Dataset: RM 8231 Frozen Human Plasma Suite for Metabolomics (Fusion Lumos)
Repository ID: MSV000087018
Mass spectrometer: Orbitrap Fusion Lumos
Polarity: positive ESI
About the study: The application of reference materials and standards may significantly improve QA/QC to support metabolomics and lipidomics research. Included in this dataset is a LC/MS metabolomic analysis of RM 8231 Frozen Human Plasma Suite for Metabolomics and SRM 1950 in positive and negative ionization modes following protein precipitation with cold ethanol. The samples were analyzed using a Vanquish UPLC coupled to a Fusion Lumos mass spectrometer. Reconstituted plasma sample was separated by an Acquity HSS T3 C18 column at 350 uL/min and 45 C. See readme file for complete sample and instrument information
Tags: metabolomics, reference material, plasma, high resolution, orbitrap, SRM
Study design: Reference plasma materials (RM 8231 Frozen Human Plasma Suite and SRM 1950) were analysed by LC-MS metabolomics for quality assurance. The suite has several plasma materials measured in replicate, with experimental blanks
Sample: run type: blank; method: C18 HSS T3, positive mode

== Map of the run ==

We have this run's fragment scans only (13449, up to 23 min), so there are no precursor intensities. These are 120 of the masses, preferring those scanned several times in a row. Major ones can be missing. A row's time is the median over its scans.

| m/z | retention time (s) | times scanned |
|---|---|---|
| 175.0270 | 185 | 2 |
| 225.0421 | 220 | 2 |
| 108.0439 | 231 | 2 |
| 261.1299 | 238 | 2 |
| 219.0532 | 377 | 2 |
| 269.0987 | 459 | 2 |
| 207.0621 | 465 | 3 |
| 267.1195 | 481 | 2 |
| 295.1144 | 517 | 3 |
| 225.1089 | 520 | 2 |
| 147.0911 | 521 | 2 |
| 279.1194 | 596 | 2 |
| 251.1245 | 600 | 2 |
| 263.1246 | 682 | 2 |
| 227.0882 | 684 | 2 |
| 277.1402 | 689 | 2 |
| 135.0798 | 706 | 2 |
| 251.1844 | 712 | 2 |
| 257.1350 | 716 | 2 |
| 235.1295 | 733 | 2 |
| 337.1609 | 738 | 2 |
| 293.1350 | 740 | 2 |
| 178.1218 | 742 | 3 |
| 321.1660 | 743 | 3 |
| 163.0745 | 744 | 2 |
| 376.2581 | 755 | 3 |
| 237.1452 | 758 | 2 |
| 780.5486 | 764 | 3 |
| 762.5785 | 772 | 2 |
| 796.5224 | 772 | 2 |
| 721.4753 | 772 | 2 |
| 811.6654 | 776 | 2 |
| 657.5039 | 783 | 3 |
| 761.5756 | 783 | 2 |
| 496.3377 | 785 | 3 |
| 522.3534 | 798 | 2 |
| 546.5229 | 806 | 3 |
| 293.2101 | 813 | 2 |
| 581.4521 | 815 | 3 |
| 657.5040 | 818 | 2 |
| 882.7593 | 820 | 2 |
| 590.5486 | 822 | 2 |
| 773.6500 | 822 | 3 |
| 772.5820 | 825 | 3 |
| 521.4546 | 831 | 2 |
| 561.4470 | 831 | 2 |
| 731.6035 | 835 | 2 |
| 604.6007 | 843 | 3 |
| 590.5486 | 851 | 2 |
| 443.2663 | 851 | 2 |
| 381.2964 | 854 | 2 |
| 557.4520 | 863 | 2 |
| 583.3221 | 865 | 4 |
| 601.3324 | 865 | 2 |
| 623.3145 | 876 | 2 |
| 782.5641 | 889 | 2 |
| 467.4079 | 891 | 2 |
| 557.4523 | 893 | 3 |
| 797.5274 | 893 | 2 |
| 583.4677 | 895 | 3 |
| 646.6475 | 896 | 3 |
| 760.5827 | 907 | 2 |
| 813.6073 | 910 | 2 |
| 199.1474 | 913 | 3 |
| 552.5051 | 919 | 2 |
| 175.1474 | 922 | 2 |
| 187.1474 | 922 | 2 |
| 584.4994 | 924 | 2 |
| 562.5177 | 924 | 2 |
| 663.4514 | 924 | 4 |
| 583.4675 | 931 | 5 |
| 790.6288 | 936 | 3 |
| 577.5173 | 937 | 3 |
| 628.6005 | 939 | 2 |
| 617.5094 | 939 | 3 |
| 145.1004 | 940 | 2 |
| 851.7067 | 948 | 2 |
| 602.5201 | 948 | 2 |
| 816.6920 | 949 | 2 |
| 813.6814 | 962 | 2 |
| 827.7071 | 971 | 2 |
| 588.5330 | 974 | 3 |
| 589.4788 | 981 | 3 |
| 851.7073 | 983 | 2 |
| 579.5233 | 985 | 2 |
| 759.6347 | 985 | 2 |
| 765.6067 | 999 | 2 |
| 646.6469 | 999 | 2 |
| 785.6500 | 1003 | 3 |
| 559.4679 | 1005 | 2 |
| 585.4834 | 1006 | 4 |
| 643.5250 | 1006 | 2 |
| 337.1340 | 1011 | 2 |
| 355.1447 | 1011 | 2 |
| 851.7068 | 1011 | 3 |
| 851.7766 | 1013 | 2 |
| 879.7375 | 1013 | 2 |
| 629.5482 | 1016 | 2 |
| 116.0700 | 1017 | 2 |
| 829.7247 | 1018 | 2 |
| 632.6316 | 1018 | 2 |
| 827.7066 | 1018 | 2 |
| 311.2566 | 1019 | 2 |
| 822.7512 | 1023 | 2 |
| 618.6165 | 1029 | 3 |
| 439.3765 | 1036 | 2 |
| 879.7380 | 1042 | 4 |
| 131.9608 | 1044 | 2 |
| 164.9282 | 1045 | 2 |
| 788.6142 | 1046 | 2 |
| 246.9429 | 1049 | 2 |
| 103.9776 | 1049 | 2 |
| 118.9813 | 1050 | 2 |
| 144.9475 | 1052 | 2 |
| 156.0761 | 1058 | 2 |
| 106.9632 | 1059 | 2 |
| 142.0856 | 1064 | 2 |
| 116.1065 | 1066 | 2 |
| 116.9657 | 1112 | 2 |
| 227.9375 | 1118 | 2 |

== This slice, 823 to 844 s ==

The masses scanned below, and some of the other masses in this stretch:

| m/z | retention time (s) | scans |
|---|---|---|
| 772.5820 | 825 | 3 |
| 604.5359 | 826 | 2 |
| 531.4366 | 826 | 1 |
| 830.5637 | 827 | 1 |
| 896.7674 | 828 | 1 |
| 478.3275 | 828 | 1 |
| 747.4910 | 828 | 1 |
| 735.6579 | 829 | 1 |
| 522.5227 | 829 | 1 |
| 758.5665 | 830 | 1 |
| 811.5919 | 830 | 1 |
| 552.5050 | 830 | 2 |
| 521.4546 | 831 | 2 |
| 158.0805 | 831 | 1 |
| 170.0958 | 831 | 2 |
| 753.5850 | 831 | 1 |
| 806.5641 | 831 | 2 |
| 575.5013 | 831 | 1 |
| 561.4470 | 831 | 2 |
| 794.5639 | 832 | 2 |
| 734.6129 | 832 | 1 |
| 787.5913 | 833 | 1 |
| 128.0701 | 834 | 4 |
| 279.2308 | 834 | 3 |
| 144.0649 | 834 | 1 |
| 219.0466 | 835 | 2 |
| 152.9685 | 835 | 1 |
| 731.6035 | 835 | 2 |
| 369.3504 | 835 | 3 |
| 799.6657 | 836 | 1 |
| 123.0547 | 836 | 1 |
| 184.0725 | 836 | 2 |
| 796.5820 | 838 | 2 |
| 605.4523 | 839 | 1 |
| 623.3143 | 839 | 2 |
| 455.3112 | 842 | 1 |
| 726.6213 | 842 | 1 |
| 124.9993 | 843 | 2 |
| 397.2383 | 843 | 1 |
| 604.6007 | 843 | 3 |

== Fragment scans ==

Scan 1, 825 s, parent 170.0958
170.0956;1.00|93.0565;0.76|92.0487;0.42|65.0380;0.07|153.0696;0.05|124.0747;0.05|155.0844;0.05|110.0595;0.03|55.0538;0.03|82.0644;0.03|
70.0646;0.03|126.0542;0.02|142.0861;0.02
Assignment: Composition C12H12N+; not identified further. Class: Benzene and substituted derivatives.
Peak formulas, by exact mass:
- 65.0380 C5H5+
- 92.0487 C6H6N+
- 93.0565 C6H7N+•
- 153.0696 C12H9+
- 170.0956 C12H12N+ precursor

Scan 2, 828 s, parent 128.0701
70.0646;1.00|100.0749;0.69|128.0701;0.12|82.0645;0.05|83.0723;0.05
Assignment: Composition C6H10NO2+; not identified further.
Peak formulas, by exact mass:
- 70.0646 C4H8N+
- 82.0645 C5H8N+
- 100.0749 C5H10NO+
- 128.0701 C6H10NO2+ precursor
Possible structures for C6H9NO2 [M+H]+ (probability):
- 5,6,7,7a-tetrahydro-3H-pyrrolo[1,2-c][1,3]oxazol-1-one, O=C1OCN2CCCC12: 21%
- not listed: 79%

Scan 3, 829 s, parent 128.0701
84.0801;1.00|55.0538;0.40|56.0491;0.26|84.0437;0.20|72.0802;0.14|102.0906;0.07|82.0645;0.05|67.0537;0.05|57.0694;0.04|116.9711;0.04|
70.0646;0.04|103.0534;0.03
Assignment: Composition C6H10NO2+; not identified further.
Peak formulas, by exact mass:
- 55.0538 C4H7+
- 56.0491 C3H6N+
- 57.0694 C4H9+
- 67.0537 C5H7+
- 72.0802 C4H10N+
- 82.0645 C5H8N+
- 84.0437 C4H6NO+
- 84.0801 C5H10N+

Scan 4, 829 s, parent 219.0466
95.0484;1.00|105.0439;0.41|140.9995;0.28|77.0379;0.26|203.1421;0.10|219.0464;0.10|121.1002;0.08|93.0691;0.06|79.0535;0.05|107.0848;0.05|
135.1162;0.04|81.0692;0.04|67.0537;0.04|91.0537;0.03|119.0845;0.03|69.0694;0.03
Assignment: C12H10O2S, seen as [M+H]+; assigned to Diphenylsulfone, O=S(=O)(c1ccccc1)c1ccccc1.
Peak formulas, by exact mass:
- 77.0379 C6H5+ phenyl
- 79.0535 C6H7+ from *c1ccccc1
- 95.0484 C6H7O+
- 140.9995 C6H5O2S+ from *S(=O)(=O)c1ccccc1
- 219.0464 C12H11O2S+ precursor
Possible structures for C12H10O2S [M+H]+ (probability):
- Diphenylsulfone, O=S(=O)(c1ccccc1)c1ccccc1: 94%
- not listed: 6%

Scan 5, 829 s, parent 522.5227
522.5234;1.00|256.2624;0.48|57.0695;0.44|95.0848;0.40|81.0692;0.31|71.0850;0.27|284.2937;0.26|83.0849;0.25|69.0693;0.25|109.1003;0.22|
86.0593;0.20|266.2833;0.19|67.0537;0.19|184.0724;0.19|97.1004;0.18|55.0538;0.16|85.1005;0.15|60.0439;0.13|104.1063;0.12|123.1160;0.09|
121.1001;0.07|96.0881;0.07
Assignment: Formula only (level 4): ion C34H68NO2+; adduct uncertain.
Peak formulas, by exact mass:
- 55.0538 C4H7+
- 57.0695 C4H9+
- 60.0439 C2H6NO+
- 67.0537 C5H7+
- 69.0693 C5H9+
- 71.0850 C5H11+
- 81.0692 C6H9+
- 83.0849 C6H11+
- 85.1005 C6H13+
- 86.0593 C4H8NO+
- 95.0848 C7H11+
- 97.1004 C7H13+
- 104.1063 C5H14NO+
- 109.1003 C8H13+
- 121.1001 C9H13+
- 123.1160 C9H15+
- 256.2624 C16H34NO+
- 284.2937 C18H38NO+
- 522.5234 C34H68NO2+ precursor

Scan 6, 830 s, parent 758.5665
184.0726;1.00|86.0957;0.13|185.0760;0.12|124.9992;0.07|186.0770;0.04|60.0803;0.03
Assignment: Lipid: PC 34:2 (C42H80NO8P, [M+H]+).
Peak formulas, by exact mass:
- 86.0957 C5H12N+
- 124.9992 C2H6O4P+
- 184.0726 C5H15NO4P+

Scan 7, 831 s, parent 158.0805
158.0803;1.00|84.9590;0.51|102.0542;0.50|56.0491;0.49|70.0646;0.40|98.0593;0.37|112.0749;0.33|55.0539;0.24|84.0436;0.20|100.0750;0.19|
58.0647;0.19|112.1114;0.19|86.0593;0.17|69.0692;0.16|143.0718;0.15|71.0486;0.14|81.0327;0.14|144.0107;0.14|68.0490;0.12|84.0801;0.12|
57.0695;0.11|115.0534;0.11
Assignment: Composition C7H12NO3+; not identified further.
Peak formulas, by exact mass:
- 55.0539 C4H7+
- 56.0491 C3H6N+
- 57.0695 C4H9+
- 58.0647 C3H8N+
- 68.0490 C4H6N+
- 69.0692 C5H9+
- 70.0646 C4H8N+
- 71.0486 C4H7O+
- 81.0327 C5H5O+
- 84.0436 C4H6NO+
- 84.0801 C5H10N+
- 86.0593 C4H8NO+
- 98.0593 C5H8NO+
- 100.0750 C5H10NO+
- 102.0542 C4H8NO2+
- 112.0749 C6H10NO+
- 158.0803 C7H12NO3+ precursor

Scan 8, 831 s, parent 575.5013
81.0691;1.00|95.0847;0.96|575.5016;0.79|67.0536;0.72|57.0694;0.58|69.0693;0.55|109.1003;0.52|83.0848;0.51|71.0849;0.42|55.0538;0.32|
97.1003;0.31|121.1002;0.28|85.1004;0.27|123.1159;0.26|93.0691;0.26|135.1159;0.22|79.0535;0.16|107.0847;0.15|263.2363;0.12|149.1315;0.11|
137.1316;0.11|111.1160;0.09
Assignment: C37H67O4+; most likely C37H68O5 as [M+H-H2O]+. No structure assigned. Class: Glycerolipids.
Peak formulas, by exact mass:
- 55.0538 C4H7+
- 57.0694 C4H9+
- 67.0536 C5H7+
- 69.0693 C5H9+
- 71.0849 C5H11+
- 79.0535 C6H7+
- 81.0691 C6H9+
- 83.0848 C6H11+
- 85.1004 C6H13+
- 93.0691 C7H9+
- 95.0847 C7H11+
- 97.1003 C7H13+
- 107.0847 C8H11+
- 109.1003 C8H13+
- 111.1160 C8H15+
- 121.1002 C9H13+
- 123.1159 C9H15+
- 135.1159 C10H15+
- 137.1316 C10H17+
- 149.1315 C11H17+
- 575.5016 C37H67O4+ precursor

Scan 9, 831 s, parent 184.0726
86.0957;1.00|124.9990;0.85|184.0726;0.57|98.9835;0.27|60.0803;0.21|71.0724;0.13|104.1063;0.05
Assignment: Composition C5H15NO4P+; not identified further. Possibly formed in the source.
Peak formulas, by exact mass:
- 60.0803 C3H10N+
- 86.0957 C5H12N+
- 98.9835 H4O4P+
- 104.1063 C5H14NO+
- 124.9990 C2H6O4P+
- 184.0726 C5H15NO4P+ precursor

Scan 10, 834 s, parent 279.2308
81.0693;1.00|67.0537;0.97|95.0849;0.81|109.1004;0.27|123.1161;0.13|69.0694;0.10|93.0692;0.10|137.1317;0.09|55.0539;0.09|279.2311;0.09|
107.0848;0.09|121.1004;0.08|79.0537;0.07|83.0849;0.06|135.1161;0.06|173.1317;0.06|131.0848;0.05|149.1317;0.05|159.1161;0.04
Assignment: Composition C18H31O2+; not identified further. Class: Fatty Acyls.
Peak formulas, by exact mass:
- 55.0539 C4H7+
- 67.0537 C5H7+
- 69.0694 C5H9+
- 79.0537 C6H7+
- 81.0693 C6H9+
- 83.0849 C6H11+
- 93.0692 C7H9+
- 95.0849 C7H11+
- 107.0848 C8H11+
- 109.1004 C8H13+
- 121.1004 C9H13+
- 123.1161 C9H15+
- 131.0848 C10H11+
- 135.1161 C10H15+
- 137.1317 C10H17+
- 149.1317 C11H17+
- 279.2311 C18H31O2+ precursor

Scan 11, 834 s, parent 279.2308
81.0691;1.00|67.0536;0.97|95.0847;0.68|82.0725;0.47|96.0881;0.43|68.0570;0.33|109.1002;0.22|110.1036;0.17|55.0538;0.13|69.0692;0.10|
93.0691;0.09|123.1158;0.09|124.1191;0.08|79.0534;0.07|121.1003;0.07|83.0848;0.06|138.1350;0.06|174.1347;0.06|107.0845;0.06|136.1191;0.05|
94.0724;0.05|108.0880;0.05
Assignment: Composition C18H31O2+; not identified further.
Peak formulas, by exact mass:
- 55.0538 C4H7+
- 67.0536 C5H7+
- 69.0692 C5H9+
- 79.0534 C6H7+
- 81.0691 C6H9+
- 83.0848 C6H11+
- 93.0691 C7H9+
- 95.0847 C7H11+
- 107.0845 C8H11+
- 109.1002 C8H13+
- 121.1003 C9H13+
- 123.1158 C9H15+

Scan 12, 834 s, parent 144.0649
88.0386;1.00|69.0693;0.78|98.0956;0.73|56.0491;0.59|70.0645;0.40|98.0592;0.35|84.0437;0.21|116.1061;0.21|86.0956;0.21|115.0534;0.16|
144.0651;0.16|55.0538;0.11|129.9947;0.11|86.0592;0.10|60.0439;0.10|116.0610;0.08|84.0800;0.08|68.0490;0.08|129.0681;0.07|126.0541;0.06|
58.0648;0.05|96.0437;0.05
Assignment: Composition C6H10NO3+; not identified further.
Peak formulas, by exact mass:
- 55.0538 C4H7+
- 56.0491 C3H6N+
- 58.0648 C3H8N+
- 60.0439 C2H6NO+
- 68.0490 C4H6N+
- 69.0693 C5H9+
- 70.0645 C4H8N+
- 84.0437 C4H6NO+
- 86.0592 C4H8NO+
- 88.0386 C3H6NO2+
- 96.0437 C5H6NO+
- 98.0592 C5H8NO+
- 126.0541 C6H8NO2+
- 144.0651 C6H10NO3+ precursor

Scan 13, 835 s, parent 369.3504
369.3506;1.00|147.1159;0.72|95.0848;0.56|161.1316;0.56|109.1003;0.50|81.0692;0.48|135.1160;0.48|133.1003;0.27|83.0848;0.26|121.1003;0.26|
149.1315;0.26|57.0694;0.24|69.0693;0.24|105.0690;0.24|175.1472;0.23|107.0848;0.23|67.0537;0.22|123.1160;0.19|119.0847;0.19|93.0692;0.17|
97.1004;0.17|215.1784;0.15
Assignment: Composition C27H45+; not identified further. Class: Steroids and steroid derivatives.
Peak formulas, by exact mass:
- 57.0694 C4H9+
- 67.0537 C5H7+
- 69.0693 C5H9+
- 81.0692 C6H9+
- 83.0848 C6H11+
- 93.0692 C7H9+
- 95.0848 C7H11+
- 97.1004 C7H13+
- 105.0690 C8H9+
- 107.0848 C8H11+
- 109.1003 C8H13+
- 119.0847 C9H11+
- 121.1003 C9H13+
- 123.1160 C9H15+
- 133.1003 C10H13+
- 135.1160 C10H15+
- 147.1159 C11H15+
- 149.1315 C11H17+
- 161.1316 C12H17+
- 175.1472 C13H19+
- 215.1784 C16H23+
- 369.3506 C27H45+ precursor

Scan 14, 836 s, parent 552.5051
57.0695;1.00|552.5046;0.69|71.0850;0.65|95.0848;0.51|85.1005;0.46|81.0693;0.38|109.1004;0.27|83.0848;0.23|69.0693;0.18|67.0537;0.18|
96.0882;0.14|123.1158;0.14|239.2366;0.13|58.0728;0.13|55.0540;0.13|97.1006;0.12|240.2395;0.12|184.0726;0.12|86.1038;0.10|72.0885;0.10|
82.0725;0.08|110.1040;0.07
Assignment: Best ion formula, uncertain: C35H67O4+.

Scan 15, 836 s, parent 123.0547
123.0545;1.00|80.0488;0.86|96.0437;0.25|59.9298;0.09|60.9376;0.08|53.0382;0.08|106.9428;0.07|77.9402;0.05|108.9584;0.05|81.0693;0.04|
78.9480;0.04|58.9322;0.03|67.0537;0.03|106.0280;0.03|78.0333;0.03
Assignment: C6H6N2O, seen as [M+H]+; assigned to Nicotinamide, NC(=O)c1cccnc1. Class: Pyridines and derivatives.
Peak formulas, by exact mass:
- 53.0382 C4H5+
- 80.0488 C5H6N+
- 96.0437 C5H6NO+
- 123.0545 C6H7N2O+ precursor
Possible structures for C6H6N2O [M+H]+ (probability):
- Nicotinamide, NC(=O)c1cccnc1: 97%
- not listed: 3%

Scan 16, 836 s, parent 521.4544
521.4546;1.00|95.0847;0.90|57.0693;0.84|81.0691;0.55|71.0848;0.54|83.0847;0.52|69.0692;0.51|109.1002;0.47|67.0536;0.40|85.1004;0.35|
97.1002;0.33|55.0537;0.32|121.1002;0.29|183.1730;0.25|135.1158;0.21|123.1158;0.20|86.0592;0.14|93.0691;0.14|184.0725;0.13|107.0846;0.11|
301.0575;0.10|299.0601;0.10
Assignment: Composition C33H61O4+; not identified further.
Peak formulas, by exact mass:
- 55.0537 C4H7+
- 57.0693 C4H9+
- 67.0536 C5H7+
- 69.0692 C5H9+
- 71.0848 C5H11+
- 81.0691 C6H9+
- 83.0847 C6H11+
- 85.1004 C6H13+
- 93.0691 C7H9+
- 95.0847 C7H11+
- 97.1002 C7H13+
- 107.0846 C8H11+
- 109.1002 C8H13+
- 121.1002 C9H13+
- 123.1158 C9H15+
- 135.1158 C10H15+
- 183.1730 C12H23O+
- 521.4546 C33H61O4+ precursor

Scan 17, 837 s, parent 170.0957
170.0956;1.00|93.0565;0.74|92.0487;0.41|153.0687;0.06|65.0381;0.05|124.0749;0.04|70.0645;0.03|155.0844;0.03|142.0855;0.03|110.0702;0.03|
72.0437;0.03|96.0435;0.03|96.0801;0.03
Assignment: Composition C12H12N+; not identified further. Class: Benzene and substituted derivatives.
Peak formulas, by exact mass:
- 65.0381 C5H5+
- 70.0645 C4H8N+
- 92.0487 C6H6N+
- 93.0565 C6H7N+•
- 153.0687 C12H9+
- 170.0956 C12H12N+ precursor

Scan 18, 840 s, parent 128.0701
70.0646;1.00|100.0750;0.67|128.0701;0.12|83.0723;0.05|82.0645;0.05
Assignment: Composition C6H10NO2+; not identified further.
Peak formulas, by exact mass:
- 70.0646 C4H8N+
- 82.0645 C5H8N+
- 100.0750 C5H10NO+
- 128.0701 C6H10NO2+ precursor
Possible structures for C6H9NO2 [M+H]+ (probability):
- 5,6,7,7a-tetrahydro-3H-pyrrolo[1,2-c][1,3]oxazol-1-one, O=C1OCN2CCCC12: 21%
- not listed: 79%

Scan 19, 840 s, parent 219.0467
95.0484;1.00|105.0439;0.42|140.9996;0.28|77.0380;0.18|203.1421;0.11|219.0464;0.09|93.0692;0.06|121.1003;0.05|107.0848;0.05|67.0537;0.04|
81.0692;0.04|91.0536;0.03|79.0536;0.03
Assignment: C12H10O2S, seen as [M+H]+; assigned to Diphenylsulfone, O=S(=O)(c1ccccc1)c1ccccc1. Class: Benzene and substituted derivatives.
Peak formulas, by exact mass:
- 67.0537 C5H7+
- 77.0380 C6H5+ phenyl
- 95.0484 C6H7O+
- 140.9996 C6H5O2S+ from *S(=O)(=O)c1ccccc1
- 219.0464 C12H11O2S+ precursor
Possible structures for C12H10O2S [M+H]+ (probability):
- Diphenylsulfone, O=S(=O)(c1ccccc1)c1ccccc1: 94%
- not listed: 6%

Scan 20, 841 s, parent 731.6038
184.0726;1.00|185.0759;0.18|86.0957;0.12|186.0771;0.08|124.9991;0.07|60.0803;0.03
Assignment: sphingomyelin; SM 36:1;O2; C41H83N2O6P; [M+H]+.
Peak formulas, by exact mass:
- 86.0957 C5H12N+
- 124.9991 C2H6O4P+
- 184.0726 C5H15NO4P+

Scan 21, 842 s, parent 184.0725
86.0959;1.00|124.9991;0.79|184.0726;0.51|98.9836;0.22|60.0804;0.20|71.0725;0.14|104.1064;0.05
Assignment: Composition C5H15NO4P+; not identified further. Possibly formed in the source.
Peak formulas, by exact mass:
- 60.0804 C3H10N+
- 86.0959 C5H12N+
- 98.9836 H4O4P+
- 104.1064 C5H14NO+
- 124.9991 C2H6O4P+
- 184.0726 C5H15NO4P+ precursor

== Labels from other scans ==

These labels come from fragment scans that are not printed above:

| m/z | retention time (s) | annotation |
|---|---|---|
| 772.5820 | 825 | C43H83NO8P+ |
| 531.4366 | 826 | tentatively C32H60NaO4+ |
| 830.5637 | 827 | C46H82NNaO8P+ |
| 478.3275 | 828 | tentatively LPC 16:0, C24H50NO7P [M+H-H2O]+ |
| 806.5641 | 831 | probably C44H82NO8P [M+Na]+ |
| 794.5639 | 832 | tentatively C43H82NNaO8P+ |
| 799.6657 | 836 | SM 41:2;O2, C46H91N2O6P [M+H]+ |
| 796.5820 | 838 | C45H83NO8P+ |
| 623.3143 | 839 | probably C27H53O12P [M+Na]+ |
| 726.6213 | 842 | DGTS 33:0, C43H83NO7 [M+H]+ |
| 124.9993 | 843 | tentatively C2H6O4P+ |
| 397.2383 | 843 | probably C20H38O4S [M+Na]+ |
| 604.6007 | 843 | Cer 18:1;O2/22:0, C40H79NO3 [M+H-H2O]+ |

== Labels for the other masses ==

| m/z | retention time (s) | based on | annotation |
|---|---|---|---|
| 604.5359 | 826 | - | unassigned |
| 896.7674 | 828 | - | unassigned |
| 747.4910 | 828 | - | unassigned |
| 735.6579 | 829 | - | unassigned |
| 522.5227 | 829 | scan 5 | C34H68NO2+ |
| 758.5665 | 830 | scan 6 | PC 34:2, C42H80NO8P [M+H]+ |
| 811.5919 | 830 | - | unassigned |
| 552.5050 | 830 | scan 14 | perhaps an isotope peak of C35H67O4+ |
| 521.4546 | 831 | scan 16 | C33H61O4+ |
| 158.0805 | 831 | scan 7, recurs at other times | C7H12NO3+ (perhaps background, or a peak's tail) |
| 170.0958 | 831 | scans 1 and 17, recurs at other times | C12H12N+ (perhaps background, or a peak's tail) |
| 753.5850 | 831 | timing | probably [M+Na]+ of the molecule that gives 731.6035 (SM 36:1;O2) |
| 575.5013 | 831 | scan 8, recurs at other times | probably C37H68O5 [M+H-H2O]+ (perhaps background, or a peak's tail) |
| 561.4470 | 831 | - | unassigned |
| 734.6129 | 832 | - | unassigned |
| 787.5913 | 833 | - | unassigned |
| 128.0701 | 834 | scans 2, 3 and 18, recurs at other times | C6H10NO2+ (perhaps background, or a peak's tail) |
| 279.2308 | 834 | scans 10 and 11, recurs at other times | C18H31O2+ (perhaps background, or a peak's tail) |
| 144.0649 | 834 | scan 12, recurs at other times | C6H10NO3+ (perhaps background, or a peak's tail) |
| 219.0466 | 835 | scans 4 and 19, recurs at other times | Diphenylsulfone, C12H10O2S [M+H]+, usually a lab contaminant (perhaps background, or a peak's tail) |
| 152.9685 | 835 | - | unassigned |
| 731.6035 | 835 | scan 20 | SM 36:1;O2, C41H83N2O6P [M+H]+ |
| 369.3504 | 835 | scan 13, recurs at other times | C27H45+ (perhaps background, or a peak's tail) |
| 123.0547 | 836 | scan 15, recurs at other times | Nicotinamide, C6H6N2O [M+H]+ (perhaps background, or a peak's tail) |
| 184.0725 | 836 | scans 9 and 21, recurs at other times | C5H15NO4P+ (perhaps background, or a peak's tail) |
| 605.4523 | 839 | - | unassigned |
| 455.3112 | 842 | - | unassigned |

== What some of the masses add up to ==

- At 835 s, 2 masses probably come from one molecule, SM 36:1;O2 (C41H83N2O6P): 731.6035 [M+H]+ and 753.5850 [M+Na]+.